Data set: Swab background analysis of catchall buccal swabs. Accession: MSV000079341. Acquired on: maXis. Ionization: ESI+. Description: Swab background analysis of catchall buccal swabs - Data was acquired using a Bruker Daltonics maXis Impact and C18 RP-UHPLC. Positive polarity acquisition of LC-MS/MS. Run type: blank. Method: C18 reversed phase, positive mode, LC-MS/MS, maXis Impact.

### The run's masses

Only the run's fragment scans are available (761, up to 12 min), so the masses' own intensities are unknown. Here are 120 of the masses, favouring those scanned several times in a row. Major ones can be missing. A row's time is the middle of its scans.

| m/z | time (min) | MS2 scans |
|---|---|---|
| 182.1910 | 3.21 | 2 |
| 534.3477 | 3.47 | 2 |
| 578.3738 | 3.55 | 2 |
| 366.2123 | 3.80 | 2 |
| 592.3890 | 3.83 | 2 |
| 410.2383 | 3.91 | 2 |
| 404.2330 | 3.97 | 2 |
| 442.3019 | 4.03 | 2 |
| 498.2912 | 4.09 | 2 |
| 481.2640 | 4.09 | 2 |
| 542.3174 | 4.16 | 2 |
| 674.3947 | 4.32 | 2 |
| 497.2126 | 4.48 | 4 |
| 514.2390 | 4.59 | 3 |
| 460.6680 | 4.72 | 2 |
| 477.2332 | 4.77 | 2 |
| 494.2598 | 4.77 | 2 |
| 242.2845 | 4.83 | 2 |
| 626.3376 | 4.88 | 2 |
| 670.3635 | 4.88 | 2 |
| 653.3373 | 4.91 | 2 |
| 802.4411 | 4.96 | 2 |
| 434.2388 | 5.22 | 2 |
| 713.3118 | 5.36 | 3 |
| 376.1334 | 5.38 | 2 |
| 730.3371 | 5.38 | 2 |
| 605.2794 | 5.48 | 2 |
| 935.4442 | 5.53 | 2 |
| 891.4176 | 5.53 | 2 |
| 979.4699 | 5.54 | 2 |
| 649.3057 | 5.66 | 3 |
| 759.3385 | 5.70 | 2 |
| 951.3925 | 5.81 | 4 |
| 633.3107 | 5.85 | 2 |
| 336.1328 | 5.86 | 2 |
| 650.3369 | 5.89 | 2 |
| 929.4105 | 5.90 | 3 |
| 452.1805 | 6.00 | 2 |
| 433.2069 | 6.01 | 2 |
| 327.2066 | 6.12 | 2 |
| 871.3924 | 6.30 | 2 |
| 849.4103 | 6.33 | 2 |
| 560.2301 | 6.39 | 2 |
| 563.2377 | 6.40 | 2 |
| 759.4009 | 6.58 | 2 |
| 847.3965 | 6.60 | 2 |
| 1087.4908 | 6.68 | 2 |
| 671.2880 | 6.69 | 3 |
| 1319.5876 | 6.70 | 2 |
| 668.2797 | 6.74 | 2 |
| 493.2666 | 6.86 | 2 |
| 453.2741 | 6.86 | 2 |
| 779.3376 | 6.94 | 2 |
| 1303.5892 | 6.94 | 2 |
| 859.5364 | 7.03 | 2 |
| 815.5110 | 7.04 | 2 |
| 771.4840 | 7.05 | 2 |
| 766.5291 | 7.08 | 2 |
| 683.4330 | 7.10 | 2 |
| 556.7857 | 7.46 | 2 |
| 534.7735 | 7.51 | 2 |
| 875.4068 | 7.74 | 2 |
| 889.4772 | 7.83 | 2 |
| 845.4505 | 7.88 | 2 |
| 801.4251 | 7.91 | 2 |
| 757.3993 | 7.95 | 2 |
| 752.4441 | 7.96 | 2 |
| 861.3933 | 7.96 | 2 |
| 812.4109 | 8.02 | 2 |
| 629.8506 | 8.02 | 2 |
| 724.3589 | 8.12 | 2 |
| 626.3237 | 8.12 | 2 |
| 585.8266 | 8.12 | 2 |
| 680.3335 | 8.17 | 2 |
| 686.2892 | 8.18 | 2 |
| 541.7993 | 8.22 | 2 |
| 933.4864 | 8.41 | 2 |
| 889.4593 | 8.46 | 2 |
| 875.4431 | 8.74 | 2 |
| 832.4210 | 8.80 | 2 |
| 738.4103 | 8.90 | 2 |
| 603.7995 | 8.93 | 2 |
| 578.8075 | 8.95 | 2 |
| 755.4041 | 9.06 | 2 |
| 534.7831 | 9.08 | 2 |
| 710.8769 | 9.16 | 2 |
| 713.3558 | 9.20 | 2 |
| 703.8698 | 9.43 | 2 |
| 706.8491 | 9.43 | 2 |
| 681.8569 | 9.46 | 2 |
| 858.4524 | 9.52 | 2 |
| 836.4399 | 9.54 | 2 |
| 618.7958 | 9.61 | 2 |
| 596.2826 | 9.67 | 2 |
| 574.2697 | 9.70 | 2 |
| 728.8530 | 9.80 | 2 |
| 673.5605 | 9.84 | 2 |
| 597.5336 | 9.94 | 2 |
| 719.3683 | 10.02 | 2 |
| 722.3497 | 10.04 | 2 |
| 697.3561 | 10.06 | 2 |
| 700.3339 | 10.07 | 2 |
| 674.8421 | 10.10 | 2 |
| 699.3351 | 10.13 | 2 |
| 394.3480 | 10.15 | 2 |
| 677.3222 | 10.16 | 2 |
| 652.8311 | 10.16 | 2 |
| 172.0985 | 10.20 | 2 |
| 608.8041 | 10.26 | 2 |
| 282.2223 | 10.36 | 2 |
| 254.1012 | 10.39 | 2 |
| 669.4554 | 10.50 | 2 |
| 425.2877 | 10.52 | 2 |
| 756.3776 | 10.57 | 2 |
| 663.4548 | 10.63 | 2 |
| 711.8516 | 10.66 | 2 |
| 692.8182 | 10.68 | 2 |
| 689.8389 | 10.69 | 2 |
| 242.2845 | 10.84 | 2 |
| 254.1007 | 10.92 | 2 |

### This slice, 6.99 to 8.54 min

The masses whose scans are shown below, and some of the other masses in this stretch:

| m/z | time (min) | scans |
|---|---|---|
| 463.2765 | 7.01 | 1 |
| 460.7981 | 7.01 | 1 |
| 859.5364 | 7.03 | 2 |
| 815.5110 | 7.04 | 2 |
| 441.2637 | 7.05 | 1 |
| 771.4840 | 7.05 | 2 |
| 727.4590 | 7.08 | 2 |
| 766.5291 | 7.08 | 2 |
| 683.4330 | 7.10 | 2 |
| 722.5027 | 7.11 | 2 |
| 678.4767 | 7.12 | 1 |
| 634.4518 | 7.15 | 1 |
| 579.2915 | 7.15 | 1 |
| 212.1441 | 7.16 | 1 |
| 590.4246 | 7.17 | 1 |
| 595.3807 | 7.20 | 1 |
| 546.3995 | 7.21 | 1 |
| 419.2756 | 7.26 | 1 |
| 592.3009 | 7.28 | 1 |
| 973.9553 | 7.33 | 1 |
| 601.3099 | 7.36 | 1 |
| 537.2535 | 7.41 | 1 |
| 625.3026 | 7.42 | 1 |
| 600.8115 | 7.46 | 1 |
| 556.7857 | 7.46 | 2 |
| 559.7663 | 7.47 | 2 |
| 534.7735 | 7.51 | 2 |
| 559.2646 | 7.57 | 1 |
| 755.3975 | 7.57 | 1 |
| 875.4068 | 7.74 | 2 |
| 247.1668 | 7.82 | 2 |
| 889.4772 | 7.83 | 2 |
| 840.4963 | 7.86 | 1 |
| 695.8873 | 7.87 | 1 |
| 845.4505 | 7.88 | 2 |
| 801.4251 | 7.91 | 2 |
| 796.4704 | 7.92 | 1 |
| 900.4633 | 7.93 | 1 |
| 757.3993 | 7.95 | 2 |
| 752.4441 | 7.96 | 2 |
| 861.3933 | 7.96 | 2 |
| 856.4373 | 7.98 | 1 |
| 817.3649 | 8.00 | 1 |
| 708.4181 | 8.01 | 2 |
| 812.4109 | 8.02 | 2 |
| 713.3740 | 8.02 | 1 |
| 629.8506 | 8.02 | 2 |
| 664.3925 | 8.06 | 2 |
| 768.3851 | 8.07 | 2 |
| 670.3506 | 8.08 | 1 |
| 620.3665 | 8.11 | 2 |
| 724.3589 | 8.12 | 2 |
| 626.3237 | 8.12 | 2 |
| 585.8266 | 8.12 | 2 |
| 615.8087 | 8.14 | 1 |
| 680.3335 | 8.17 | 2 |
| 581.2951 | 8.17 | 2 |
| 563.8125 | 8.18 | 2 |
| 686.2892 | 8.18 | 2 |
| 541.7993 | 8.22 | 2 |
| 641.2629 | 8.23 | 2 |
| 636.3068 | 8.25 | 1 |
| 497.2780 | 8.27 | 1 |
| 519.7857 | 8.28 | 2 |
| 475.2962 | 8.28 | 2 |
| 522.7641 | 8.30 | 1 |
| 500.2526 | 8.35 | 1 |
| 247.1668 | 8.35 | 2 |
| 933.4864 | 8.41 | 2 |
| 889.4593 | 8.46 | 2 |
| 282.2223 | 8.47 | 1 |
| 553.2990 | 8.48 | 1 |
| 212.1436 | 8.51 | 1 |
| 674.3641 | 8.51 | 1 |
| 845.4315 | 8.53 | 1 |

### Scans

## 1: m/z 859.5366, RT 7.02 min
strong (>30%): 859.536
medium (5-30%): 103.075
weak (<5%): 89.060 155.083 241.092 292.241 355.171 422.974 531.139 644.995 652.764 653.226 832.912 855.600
Tentative composition C43H80NaO15+. This ion alone may not settle the call.

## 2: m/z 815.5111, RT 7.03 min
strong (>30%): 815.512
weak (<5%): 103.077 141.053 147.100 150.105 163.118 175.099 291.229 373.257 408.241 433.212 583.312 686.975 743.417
Tentative composition C41H76NaO14+. This ion alone may not settle the call.

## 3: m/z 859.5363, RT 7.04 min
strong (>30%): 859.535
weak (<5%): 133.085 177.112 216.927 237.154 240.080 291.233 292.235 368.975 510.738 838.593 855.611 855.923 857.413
Tentative composition C43H80NaO15+. This ion alone may not settle the call.

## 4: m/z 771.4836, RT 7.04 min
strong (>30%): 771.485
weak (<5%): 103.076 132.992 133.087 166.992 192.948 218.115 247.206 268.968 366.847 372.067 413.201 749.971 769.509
Tentative composition C39H72NaO13+. This ion alone may not settle the call.

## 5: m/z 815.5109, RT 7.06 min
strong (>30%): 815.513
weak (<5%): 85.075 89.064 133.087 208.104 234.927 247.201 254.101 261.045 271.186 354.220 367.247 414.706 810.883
Tentative composition C41H76NaO14+. This ion alone may not settle the call.

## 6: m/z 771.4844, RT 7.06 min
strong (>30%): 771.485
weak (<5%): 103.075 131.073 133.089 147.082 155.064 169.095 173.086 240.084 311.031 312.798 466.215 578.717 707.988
Tentative composition C39H72NaO13+. This ion alone may not settle the call.

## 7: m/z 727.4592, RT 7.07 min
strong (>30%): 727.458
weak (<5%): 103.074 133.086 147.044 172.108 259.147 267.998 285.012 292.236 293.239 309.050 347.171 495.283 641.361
Composition C37H68NaO12+; not identified further. This ion alone may not settle the call.

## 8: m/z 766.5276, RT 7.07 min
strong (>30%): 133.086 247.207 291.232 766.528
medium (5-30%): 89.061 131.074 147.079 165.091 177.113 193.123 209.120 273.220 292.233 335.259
Tentative composition C39H76NO13+. Confidence 0.59.
Peak assignments: m/z 89.061 C4H9O2+; m/z 133.086 C6H13O3+; m/z 147.079 C10H11O+; m/z 165.091 C10H13O2+; m/z 177.113 C8H17O4+; m/z 193.123 C12H17O2+; m/z 247.207 C17H27O+; m/z 273.220 C19H29O+; m/z 291.232 C19H31O2+; m/z 335.259 C21H35O3+; m/z 766.528 C39H76NO13+ (precursor)
Possible structures for C39H72O13 [M+NH4]+ (probability): CCCCCCCCCc1ccc(OCCOCCOCCOCCOCCOCCOCCOCCOCCOCCOCCOCCO)cc1, p=48%; something else, p=52%

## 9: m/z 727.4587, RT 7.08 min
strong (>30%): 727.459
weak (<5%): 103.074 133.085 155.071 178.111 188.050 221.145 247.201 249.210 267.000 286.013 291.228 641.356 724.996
[M+Na]+ of C37H68O12; a weak lead is CCCCCCCCCc1ccc(OCCOCCOCCOCCOCCOCCOCCOCCOCCOCCOCCO)cc1 or something close to it. This ion alone may not settle the call. Confidence 0.51.
Peak assignments: m/z 103.074 C5H11O2+; m/z 133.085 C6H13O3+; m/z 155.071 C8H11O3+; m/z 247.201 C15H28NaO+; m/z 267.000 C7H7O11+; m/z 291.228 C17H32NaO2+; m/z 641.356 C31H54NaO12+ (loss of C6H14); m/z 727.459 C37H68NaO12+ (precursor)

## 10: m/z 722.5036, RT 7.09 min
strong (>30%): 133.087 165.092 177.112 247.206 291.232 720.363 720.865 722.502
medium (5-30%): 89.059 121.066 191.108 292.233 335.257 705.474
Appears at about the same time as scan 9, and together they fit one molecule, C37H68O12, as [M+Na]+ there and [M+NH4]+ here. [M+NH4]+ of C37H68O12; a weak lead is CCCCCCCCCc1ccc(OCCOCCOCCOCCOCCOCCOCCOCCOCCOCCOCCO)cc1 or something close to it. Confidence 0.52.
Peak assignments: m/z 89.059 C4H9O2+; m/z 121.066 C8H9O+; m/z 133.087 C6H13O3+; m/z 165.092 C10H13O2+; m/z 177.112 C8H17O4+; m/z 191.108 C12H15O2+; m/z 247.206 C17H27O+; m/z 291.232 C19H31O2+; m/z 335.257 C21H35O3+; m/z 705.474 C37H69O12+ (loss of NH3); m/z 722.502 C37H72NO12+ (precursor)
Possible structures for C37H68O12 [M+NH4]+ (probability): CCCCCCCCCc1ccc(OCCOCCOCCOCCOCCOCCOCCOCCOCCOCCOCCO)cc1, p=27%; CCCCCCC(C)(C)c1ccc(OCCOCCOCCOCCOCCOCCOCCOCCOCCOCCOCCO)cc1, p=14%; CCC(C)CCC(CC)c1ccc(OCCOCCOCCOCCOCCOCCOCCOCCOCCOCCOCCO)cc1, p=3%; something else, p=56%

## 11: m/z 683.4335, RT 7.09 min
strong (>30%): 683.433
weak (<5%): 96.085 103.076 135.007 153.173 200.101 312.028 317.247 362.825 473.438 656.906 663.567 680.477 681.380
Tentative composition C35H64NaO11+. This ion alone may not settle the call.

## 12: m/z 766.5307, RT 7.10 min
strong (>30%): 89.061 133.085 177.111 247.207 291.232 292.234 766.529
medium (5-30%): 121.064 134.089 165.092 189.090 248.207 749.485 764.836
Tentative composition C39H76NO13+. Confidence 0.58.
Peak assignments: m/z 89.061 C4H9O2+; m/z 121.064 C8H9O+; m/z 133.085 C6H13O3+; m/z 165.092 C10H13O2+; m/z 177.111 C8H17O4+; m/z 189.090 C12H13O2+; m/z 247.207 C17H27O+; m/z 291.232 C19H31O2+; m/z 766.529 C39H76NO13+ (precursor)
Possible structures for C39H72O13 [M+NH4]+ (probability): CCCCCCCCCc1ccc(OCCOCCOCCOCCOCCOCCOCCOCCOCCOCCOCCOCCO)cc1, p=29%; something else, p=71%

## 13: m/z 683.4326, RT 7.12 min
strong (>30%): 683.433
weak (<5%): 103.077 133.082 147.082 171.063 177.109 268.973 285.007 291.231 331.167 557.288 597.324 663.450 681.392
Tentative composition C35H64NaO11+. This ion alone may not settle the call.

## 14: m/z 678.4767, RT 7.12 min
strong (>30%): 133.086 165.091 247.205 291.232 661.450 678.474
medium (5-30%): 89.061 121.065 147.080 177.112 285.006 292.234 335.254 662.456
[M+NH4]+ of C35H64O11; a weak lead is CCCCCCCCCc1ccc(OCCOCCOCCOCCOCCOCCOCCOCCOCCOCCO)cc1 or something close to it. Confidence 0.50.
Peak assignments: m/z 89.061 C4H9O2+; m/z 121.065 C8H9O+; m/z 133.086 C6H13O3+; m/z 147.080 C10H11O+; m/z 165.091 C10H13O2+; m/z 177.112 C8H17O4+; m/z 247.205 C17H27O+; m/z 291.232 C19H31O2+; m/z 661.450 C35H65O11+ (loss of NH3); m/z 662.456 C34H64NO11+ (loss of CH4); m/z 678.474 C35H68NO11+ (precursor)
Possible structures for C35H64O11 [M+NH4]+ (probability): CCCCCCCCCc1ccc(OCCOCCOCCOCCOCCOCCOCCOCCOCCOCCO)cc1, p=27%; CCCCCCC(C)(C)c1ccc(OCCOCCOCCOCCOCCOCCOCCOCCOCCOCCO)cc1, p=16%; CC(C)CC(C)CC(C)c1ccc(OCCOCCOCCOCCOCCOCCOCCOCCOCCOCCO)cc1, p=4%; something else, p=53%

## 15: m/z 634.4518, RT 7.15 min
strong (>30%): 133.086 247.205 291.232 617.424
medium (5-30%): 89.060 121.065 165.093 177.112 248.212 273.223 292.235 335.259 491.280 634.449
[M+NH4]+ of C33H60O10; best candidate, uncertain: Nonoxynol-9, CCCCCCCCCc1ccc(OCCOCCOCCOCCOCCOCCOCCOCCOCCO)cc1. Confidence 0.52.
Peak assignments: m/z 89.060 C4H9O2+; m/z 121.065 C8H9O+; m/z 133.086 C6H13O3+; m/z 165.093 C10H13O2+; m/z 177.112 C8H17O4+; m/z 247.205 C17H27O+; m/z 273.223 C19H29O+; m/z 291.232 C19H31O2+; m/z 335.259 C21H35O3+; m/z 491.280 C24H43O10+; m/z 617.424 C33H61O10+ (loss of NH3); m/z 634.449 C33H64NO10+ (precursor)
Possible structures for C33H60O10 [M+NH4]+ (probability): Nonoxynol-9, CCCCCCCCCc1ccc(OCCOCCOCCOCCOCCOCCOCCOCCOCCO)cc1, p=52%; CCC(C)CCC(CC)c1ccc(OCCOCCOCCOCCOCCOCCOCCOCCOCCO)cc1, p=7%; CCC(C)CC(C)(CC)c1ccc(OCCOCCOCCOCCOCCOCCOCCOCCOCCO)cc1, p=6%; CCCCCCC(C)(C)c1ccc(OCCOCCOCCOCCOCCOCCOCCOCCOCCO)cc1, p=5%; something else, p=30%

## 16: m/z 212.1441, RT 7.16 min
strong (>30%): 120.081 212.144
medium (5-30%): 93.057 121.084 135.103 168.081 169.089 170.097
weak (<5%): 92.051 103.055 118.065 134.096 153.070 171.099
[M+H]+ of C15H17N; best candidate, uncertain: N-phenyl-4-propan-2-ylaniline, CC(C)c1ccc(Nc2ccccc2)cc1. Confidence 0.67. Likely class: Benzene and substituted derivatives.
Peak assignments: m/z 120.081 C8H10N+ (loss of C7H8); m/z 168.081 C12H10N+ (loss of C3H8); m/z 170.097 C12H12N+ (loss of C3H6); m/z 212.144 C15H18N+ (precursor)
Possible structures for C15H17N [M+H]+ (probability): N-phenyl-4-propan-2-ylaniline, CC(C)c1ccc(Nc2ccccc2)cc1, p=67%; something else, p=33%

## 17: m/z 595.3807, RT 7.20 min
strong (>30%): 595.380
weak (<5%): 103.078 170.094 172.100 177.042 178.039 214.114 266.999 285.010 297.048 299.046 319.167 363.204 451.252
Tentative composition C31H56NaO9+. This ion alone may not settle the call.

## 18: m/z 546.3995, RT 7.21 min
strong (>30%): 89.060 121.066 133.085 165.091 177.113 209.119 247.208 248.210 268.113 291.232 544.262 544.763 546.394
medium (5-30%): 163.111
Tentative composition C29H56NO8+. Confidence 0.75.
Peak assignments: m/z 121.066 C8H9O+; m/z 163.111 C11H15O+; m/z 165.091 C10H13O2+; m/z 209.119 C12H17O3+; m/z 247.208 C17H27O+; m/z 291.232 C19H31O2+

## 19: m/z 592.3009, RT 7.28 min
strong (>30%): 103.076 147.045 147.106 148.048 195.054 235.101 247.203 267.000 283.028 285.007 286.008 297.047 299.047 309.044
No annotation.

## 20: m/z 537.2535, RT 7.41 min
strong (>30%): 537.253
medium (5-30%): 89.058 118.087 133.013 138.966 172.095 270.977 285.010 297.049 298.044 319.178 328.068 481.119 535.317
Low-mass fragments fit 118.087 C5H12NO2+, 89.058 C4H9O2+. Possible markers: 89.058 (polyethylene glycol unit).

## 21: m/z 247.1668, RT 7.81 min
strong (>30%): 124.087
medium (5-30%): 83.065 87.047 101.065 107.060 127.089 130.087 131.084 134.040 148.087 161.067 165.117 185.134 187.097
Tentative composition C16H23O2+. This scan alone may not settle the call. Confidence 0.88.
Peak assignments: m/z 131.084 C10H11+; m/z 185.134 C14H17+ (loss of C2H6O2)

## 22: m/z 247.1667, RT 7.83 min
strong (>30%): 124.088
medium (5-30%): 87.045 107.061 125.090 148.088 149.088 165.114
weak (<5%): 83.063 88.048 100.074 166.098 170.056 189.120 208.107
Tentative composition C16H23O2+. This scan alone may not settle the call. Confidence 0.88.
Peak assignments: m/z 87.045 C4H7O2+

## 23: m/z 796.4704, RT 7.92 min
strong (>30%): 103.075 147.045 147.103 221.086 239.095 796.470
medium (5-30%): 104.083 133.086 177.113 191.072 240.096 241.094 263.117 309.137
Low-mass fragments fit 104.083 C3H10N3O+.

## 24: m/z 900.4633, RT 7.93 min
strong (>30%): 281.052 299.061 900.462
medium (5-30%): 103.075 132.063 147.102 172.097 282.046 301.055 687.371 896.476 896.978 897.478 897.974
No confident match or formula.

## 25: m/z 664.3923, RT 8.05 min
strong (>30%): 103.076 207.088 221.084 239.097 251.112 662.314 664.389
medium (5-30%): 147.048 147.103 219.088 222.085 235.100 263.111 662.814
No annotation.

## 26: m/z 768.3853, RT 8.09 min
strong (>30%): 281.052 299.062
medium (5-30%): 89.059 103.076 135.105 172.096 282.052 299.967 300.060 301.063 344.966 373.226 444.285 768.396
Low-mass fragments fit 89.059 C4H9O2+.

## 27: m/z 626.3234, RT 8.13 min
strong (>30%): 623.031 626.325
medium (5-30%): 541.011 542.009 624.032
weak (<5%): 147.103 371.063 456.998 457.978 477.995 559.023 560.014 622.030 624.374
Tentative composition C31H44N7O7+.

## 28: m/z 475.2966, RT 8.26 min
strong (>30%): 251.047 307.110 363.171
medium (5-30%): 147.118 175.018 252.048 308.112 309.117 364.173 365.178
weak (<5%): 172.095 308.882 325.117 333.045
[M+H]+ of C28H43O4P; best candidate, uncertain: bis(2,4-ditert-butylphenyl) hydrogen phosphate, CC(C)(C)c1ccc(OP(=O)(O)Oc2ccc(C(C)(C)C)cc2C(C)(C)C)c(C(C)(C)C)c1. Confidence 0.68. Likely class: Organic phosphoric acids and derivatives.
Peak assignments: m/z 147.118 C11H15+; m/z 307.110 C16H20O4P+; m/z 363.171 C20H28O4P+
Possible structures for C28H43O4P [M+H]+ (probability): bis(2,4-ditert-butylphenyl) hydrogen phosphate, CC(C)(C)c1ccc(OP(=O)(O)Oc2ccc(C(C)(C)C)cc2C(C)(C)C)c(C(C)(C)C)c1, p=68%; something else, p=32%

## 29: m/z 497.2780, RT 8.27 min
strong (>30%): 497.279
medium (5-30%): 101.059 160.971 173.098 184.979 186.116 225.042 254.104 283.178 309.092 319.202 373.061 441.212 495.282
Elutes with scan 28, and the two masses fit one molecule, C28H43O4P, as [M+H]+ there and [M+Na]+ here. The ion is then C28H43NaO4P+.

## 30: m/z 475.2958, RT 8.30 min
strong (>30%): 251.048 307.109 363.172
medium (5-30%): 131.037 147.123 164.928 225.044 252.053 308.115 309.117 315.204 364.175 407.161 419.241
[M+H]+ of C28H43O4P; best candidate, uncertain: bis(2,4-ditert-butylphenyl) hydrogen phosphate, CC(C)(C)c1ccc(OP(=O)(O)Oc2ccc(C(C)(C)C)cc2C(C)(C)C)c(C(C)(C)C)c1. Confidence 0.54. Likely class: Organic phosphoric acids and derivatives. This scan alone may not settle the call.
Peak assignments: m/z 307.109 C16H20O4P+; m/z 363.172 C20H28O4P+
Possible structures for C28H43O4P [M+H]+ (probability): bis(2,4-ditert-butylphenyl) hydrogen phosphate, CC(C)(C)c1ccc(OP(=O)(O)Oc2ccc(C(C)(C)C)cc2C(C)(C)C)c(C(C)(C)C)c1, p=54%; something else, p=46%

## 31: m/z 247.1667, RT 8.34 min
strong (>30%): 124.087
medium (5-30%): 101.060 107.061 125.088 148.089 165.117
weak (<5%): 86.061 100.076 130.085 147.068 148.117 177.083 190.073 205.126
Tentative composition C12H19N6+. Confidence 0.74.
Peak assignments: m/z 107.061 C6H7N2+; m/z 124.087 C6H10N3+; m/z 148.089 C8H10N3+ (loss of C4H9N3)

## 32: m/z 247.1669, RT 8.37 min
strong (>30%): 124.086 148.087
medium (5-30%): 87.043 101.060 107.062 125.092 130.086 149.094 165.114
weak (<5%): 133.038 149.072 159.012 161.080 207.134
Tentative composition C16H23O2+. This scan alone may not settle the call. Much of the strong signal is not assigned to this ion.

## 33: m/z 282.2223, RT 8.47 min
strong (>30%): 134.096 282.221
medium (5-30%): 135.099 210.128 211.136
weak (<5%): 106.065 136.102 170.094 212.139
[M+H]+ of C20H27N; best candidate, uncertain: N-phenyl-4-(2,4,4-trimethylpentan-2-yl)aniline, CC(C)(C)CC(C)(C)c1ccc(Nc2ccccc2)cc1. Confidence 0.55.
Peak assignments: m/z 106.065 C7H8N+; m/z 134.096 C9H12N+; m/z 210.128 C15H16N+ (loss of C5H12); m/z 282.221 C20H28N+ (precursor)
Possible structures for C20H27N [M+H]+ (probability): N-phenyl-4-(2,4,4-trimethylpentan-2-yl)aniline, CC(C)(C)CC(C)(C)c1ccc(Nc2ccccc2)cc1, p=55%; DBDPA, CC(C)(C)c1ccc(Nc2ccc(C(C)(C)C)cc2)cc1, p=10%; 4-(2-methylheptan-2-yl)-N-phenylaniline, CCCCCC(C)(C)c1ccc(Nc2ccccc2)cc1, p=6%; something else, p=29%

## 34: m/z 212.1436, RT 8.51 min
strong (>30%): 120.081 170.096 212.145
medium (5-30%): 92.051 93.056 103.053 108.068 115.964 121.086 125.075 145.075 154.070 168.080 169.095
C15H18N+; most likely C15H17N as [M+H]+. No structure assigned.

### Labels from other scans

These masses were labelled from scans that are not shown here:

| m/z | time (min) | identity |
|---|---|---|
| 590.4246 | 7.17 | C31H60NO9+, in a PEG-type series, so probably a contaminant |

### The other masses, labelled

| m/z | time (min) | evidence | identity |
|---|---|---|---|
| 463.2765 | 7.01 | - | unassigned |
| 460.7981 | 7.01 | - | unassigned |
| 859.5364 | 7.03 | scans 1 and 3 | tentatively C43H80NaO15+, in a PEG-type series, so probably a contaminant |
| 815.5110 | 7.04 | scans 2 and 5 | tentatively C41H76NaO14+, in a PEG-type series, so probably a contaminant |
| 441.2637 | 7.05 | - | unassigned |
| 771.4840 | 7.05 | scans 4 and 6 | tentatively C39H72NaO13+, in a PEG-type series, so probably a contaminant |
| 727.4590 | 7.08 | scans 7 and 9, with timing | probably [M+Na]+ of the molecule that gives 722.5027 (C37H68O12), usually a lab contaminant |
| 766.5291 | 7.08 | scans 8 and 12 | tentatively C39H76NO13+, in a PEG-type series, so probably a contaminant |
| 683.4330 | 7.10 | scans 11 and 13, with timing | probably [M+Na]+ of the molecule that gives 678.4767 (C35H64O11), usually a lab contaminant |
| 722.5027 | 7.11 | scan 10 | tentatively CCCCCCCCCc1ccc(OCCOCCOCCOCCOCCOCCOCCOCCOCCOCCOCCO)cc1 or an isomer, C37H68O12 [M+NH4]+, usually a lab contaminant |
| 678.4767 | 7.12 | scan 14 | tentatively CCCCCCCCCc1ccc(OCCOCCOCCOCCOCCOCCOCCOCCOCCOCCO)cc1 or an isomer, C35H64O11 [M+NH4]+, usually a lab contaminant |
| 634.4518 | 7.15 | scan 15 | tentatively Nonoxynol-9, C33H60O10 [M+NH4]+, usually a lab contaminant |
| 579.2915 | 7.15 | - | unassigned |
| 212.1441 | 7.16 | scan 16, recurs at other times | tentatively N-phenyl-4-propan-2-ylaniline, C15H17N [M+H]+, usually a lab contaminant (perhaps background, or a peak's tail) |
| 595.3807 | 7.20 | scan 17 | tentatively C31H56NaO9+ |
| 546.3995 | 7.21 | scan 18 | tentatively C29H56NO8+, in a PEG-type series, so probably a contaminant |
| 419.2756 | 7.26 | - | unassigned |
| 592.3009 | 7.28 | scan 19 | unassigned |
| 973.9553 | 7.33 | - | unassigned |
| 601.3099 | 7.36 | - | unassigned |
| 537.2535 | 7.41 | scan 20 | unassigned |
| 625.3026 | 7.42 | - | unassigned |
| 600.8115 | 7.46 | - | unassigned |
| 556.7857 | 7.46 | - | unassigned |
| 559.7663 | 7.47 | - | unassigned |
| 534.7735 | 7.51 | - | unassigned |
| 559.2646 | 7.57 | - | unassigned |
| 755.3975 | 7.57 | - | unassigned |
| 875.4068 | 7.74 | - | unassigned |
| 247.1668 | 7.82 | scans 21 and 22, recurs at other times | tentatively C16H23O2+ (perhaps background, or a peak's tail) |
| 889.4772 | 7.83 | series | probably a PEG-type polymer or detergent, one of a series with steps of C2H4O |
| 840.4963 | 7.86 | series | probably a PEG-type polymer or detergent, one of a series with steps of C2H4O |
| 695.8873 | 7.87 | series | probably a PEG-type polymer or detergent, one of a series with steps of C2H4O |
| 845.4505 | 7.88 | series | probably a PEG-type polymer or detergent, one of a series with steps of C2H4O |
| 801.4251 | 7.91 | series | probably a PEG-type polymer or detergent, one of a series with steps of C2H4O |
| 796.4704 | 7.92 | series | probably a PEG-type polymer or detergent, one of a series with steps of C2H4O |
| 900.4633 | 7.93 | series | probably a PEG-type polymer or detergent, one of a series with steps of C2H4O |
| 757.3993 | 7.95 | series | probably a PEG-type polymer or detergent, one of a series with steps of C2H4O |
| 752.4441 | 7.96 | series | probably a PEG-type polymer or detergent, one of a series with steps of C2H4O |
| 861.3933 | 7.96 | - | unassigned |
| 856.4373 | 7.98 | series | probably a PEG-type polymer or detergent, one of a series with steps of C2H4O |
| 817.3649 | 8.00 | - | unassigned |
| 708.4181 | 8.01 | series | probably a PEG-type polymer or detergent, one of a series with steps of C2H4O |
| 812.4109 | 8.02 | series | probably a PEG-type polymer or detergent, one of a series with steps of C2H4O |
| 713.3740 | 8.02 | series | probably a PEG-type polymer or detergent, one of a series with steps of C2H4O |
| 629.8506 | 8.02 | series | probably a PEG-type polymer or detergent, one of a series with steps of C2H4O |
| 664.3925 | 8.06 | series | probably a PEG-type polymer or detergent, one of a series with steps of C2H4O |
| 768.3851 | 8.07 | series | probably a PEG-type polymer or detergent, one of a series with steps of C2H4O |
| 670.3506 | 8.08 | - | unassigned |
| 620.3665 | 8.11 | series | probably a PEG-type polymer or detergent, one of a series with steps of C2H4O |
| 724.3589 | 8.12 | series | probably a PEG-type polymer or detergent, one of a series with steps of C2H4O |
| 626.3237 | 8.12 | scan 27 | tentatively C31H44N7O7+ |
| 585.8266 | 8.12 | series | probably a PEG-type polymer or detergent, one of a series with steps of C2H4O |
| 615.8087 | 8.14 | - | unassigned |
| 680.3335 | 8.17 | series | probably a PEG-type polymer or detergent, one of a series with steps of C2H4O |
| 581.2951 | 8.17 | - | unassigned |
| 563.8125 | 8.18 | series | probably a PEG-type polymer or detergent, one of a series with steps of C2H4O |
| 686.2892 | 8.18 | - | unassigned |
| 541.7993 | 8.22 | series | probably a PEG-type polymer or detergent, one of a series with steps of C2H4O |
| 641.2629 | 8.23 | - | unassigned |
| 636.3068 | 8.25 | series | probably a PEG-type polymer or detergent, one of a series with steps of C2H4O |
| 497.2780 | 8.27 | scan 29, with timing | probably [M+Na]+ of the molecule that gives 475.2962 (C28H43O4P), usually a lab contaminant |
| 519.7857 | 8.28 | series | probably a PEG-type polymer or detergent, one of a series with steps of C2H4O |
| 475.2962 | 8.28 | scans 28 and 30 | tentatively bis(2,4-ditert-butylphenyl) hydrogen phosphate, C28H43O4P [M+H]+, usually a lab contaminant |
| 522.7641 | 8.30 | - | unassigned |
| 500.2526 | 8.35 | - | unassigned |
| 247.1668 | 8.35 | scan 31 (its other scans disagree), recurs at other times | tentatively C12H19N6+ (perhaps background, or a peak's tail) |
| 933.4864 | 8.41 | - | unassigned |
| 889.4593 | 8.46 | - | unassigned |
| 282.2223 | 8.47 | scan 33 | tentatively N-phenyl-4-(2,4,4-trimethylpentan-2-yl)aniline, C20H27N [M+H]+, usually a lab contaminant |
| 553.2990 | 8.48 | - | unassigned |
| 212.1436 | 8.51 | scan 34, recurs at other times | probably C15H17N [M+H]+ (perhaps background, or a peak's tail) |
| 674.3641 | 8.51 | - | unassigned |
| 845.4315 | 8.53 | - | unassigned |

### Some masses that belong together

- At 7.11 min, 2 masses probably come from one molecule, tentatively CCCCCCCCCc1ccc(OCCOCCOCCOCCOCCOCCOCCOCCOCCOCCOCCO)cc1 or an isomer (C37H68O12), usually a lab contaminant: 722.5027 [M+NH4]+ and 727.4590 [M+Na]+.
- At 7.12 min, 2 masses probably come from one molecule, tentatively CCCCCCCCCc1ccc(OCCOCCOCCOCCOCCOCCOCCOCCOCCOCCO)cc1 or an isomer (C35H64O11), usually a lab contaminant: 678.4767 [M+NH4]+ and 683.4330 [M+Na]+.
- At 8.28 min, 2 masses probably come from one molecule, tentatively bis(2,4-ditert-butylphenyl) hydrogen phosphate (C28H43O4P), usually a lab contaminant: 475.2962 [M+H]+ and 497.2780 [M+Na]+.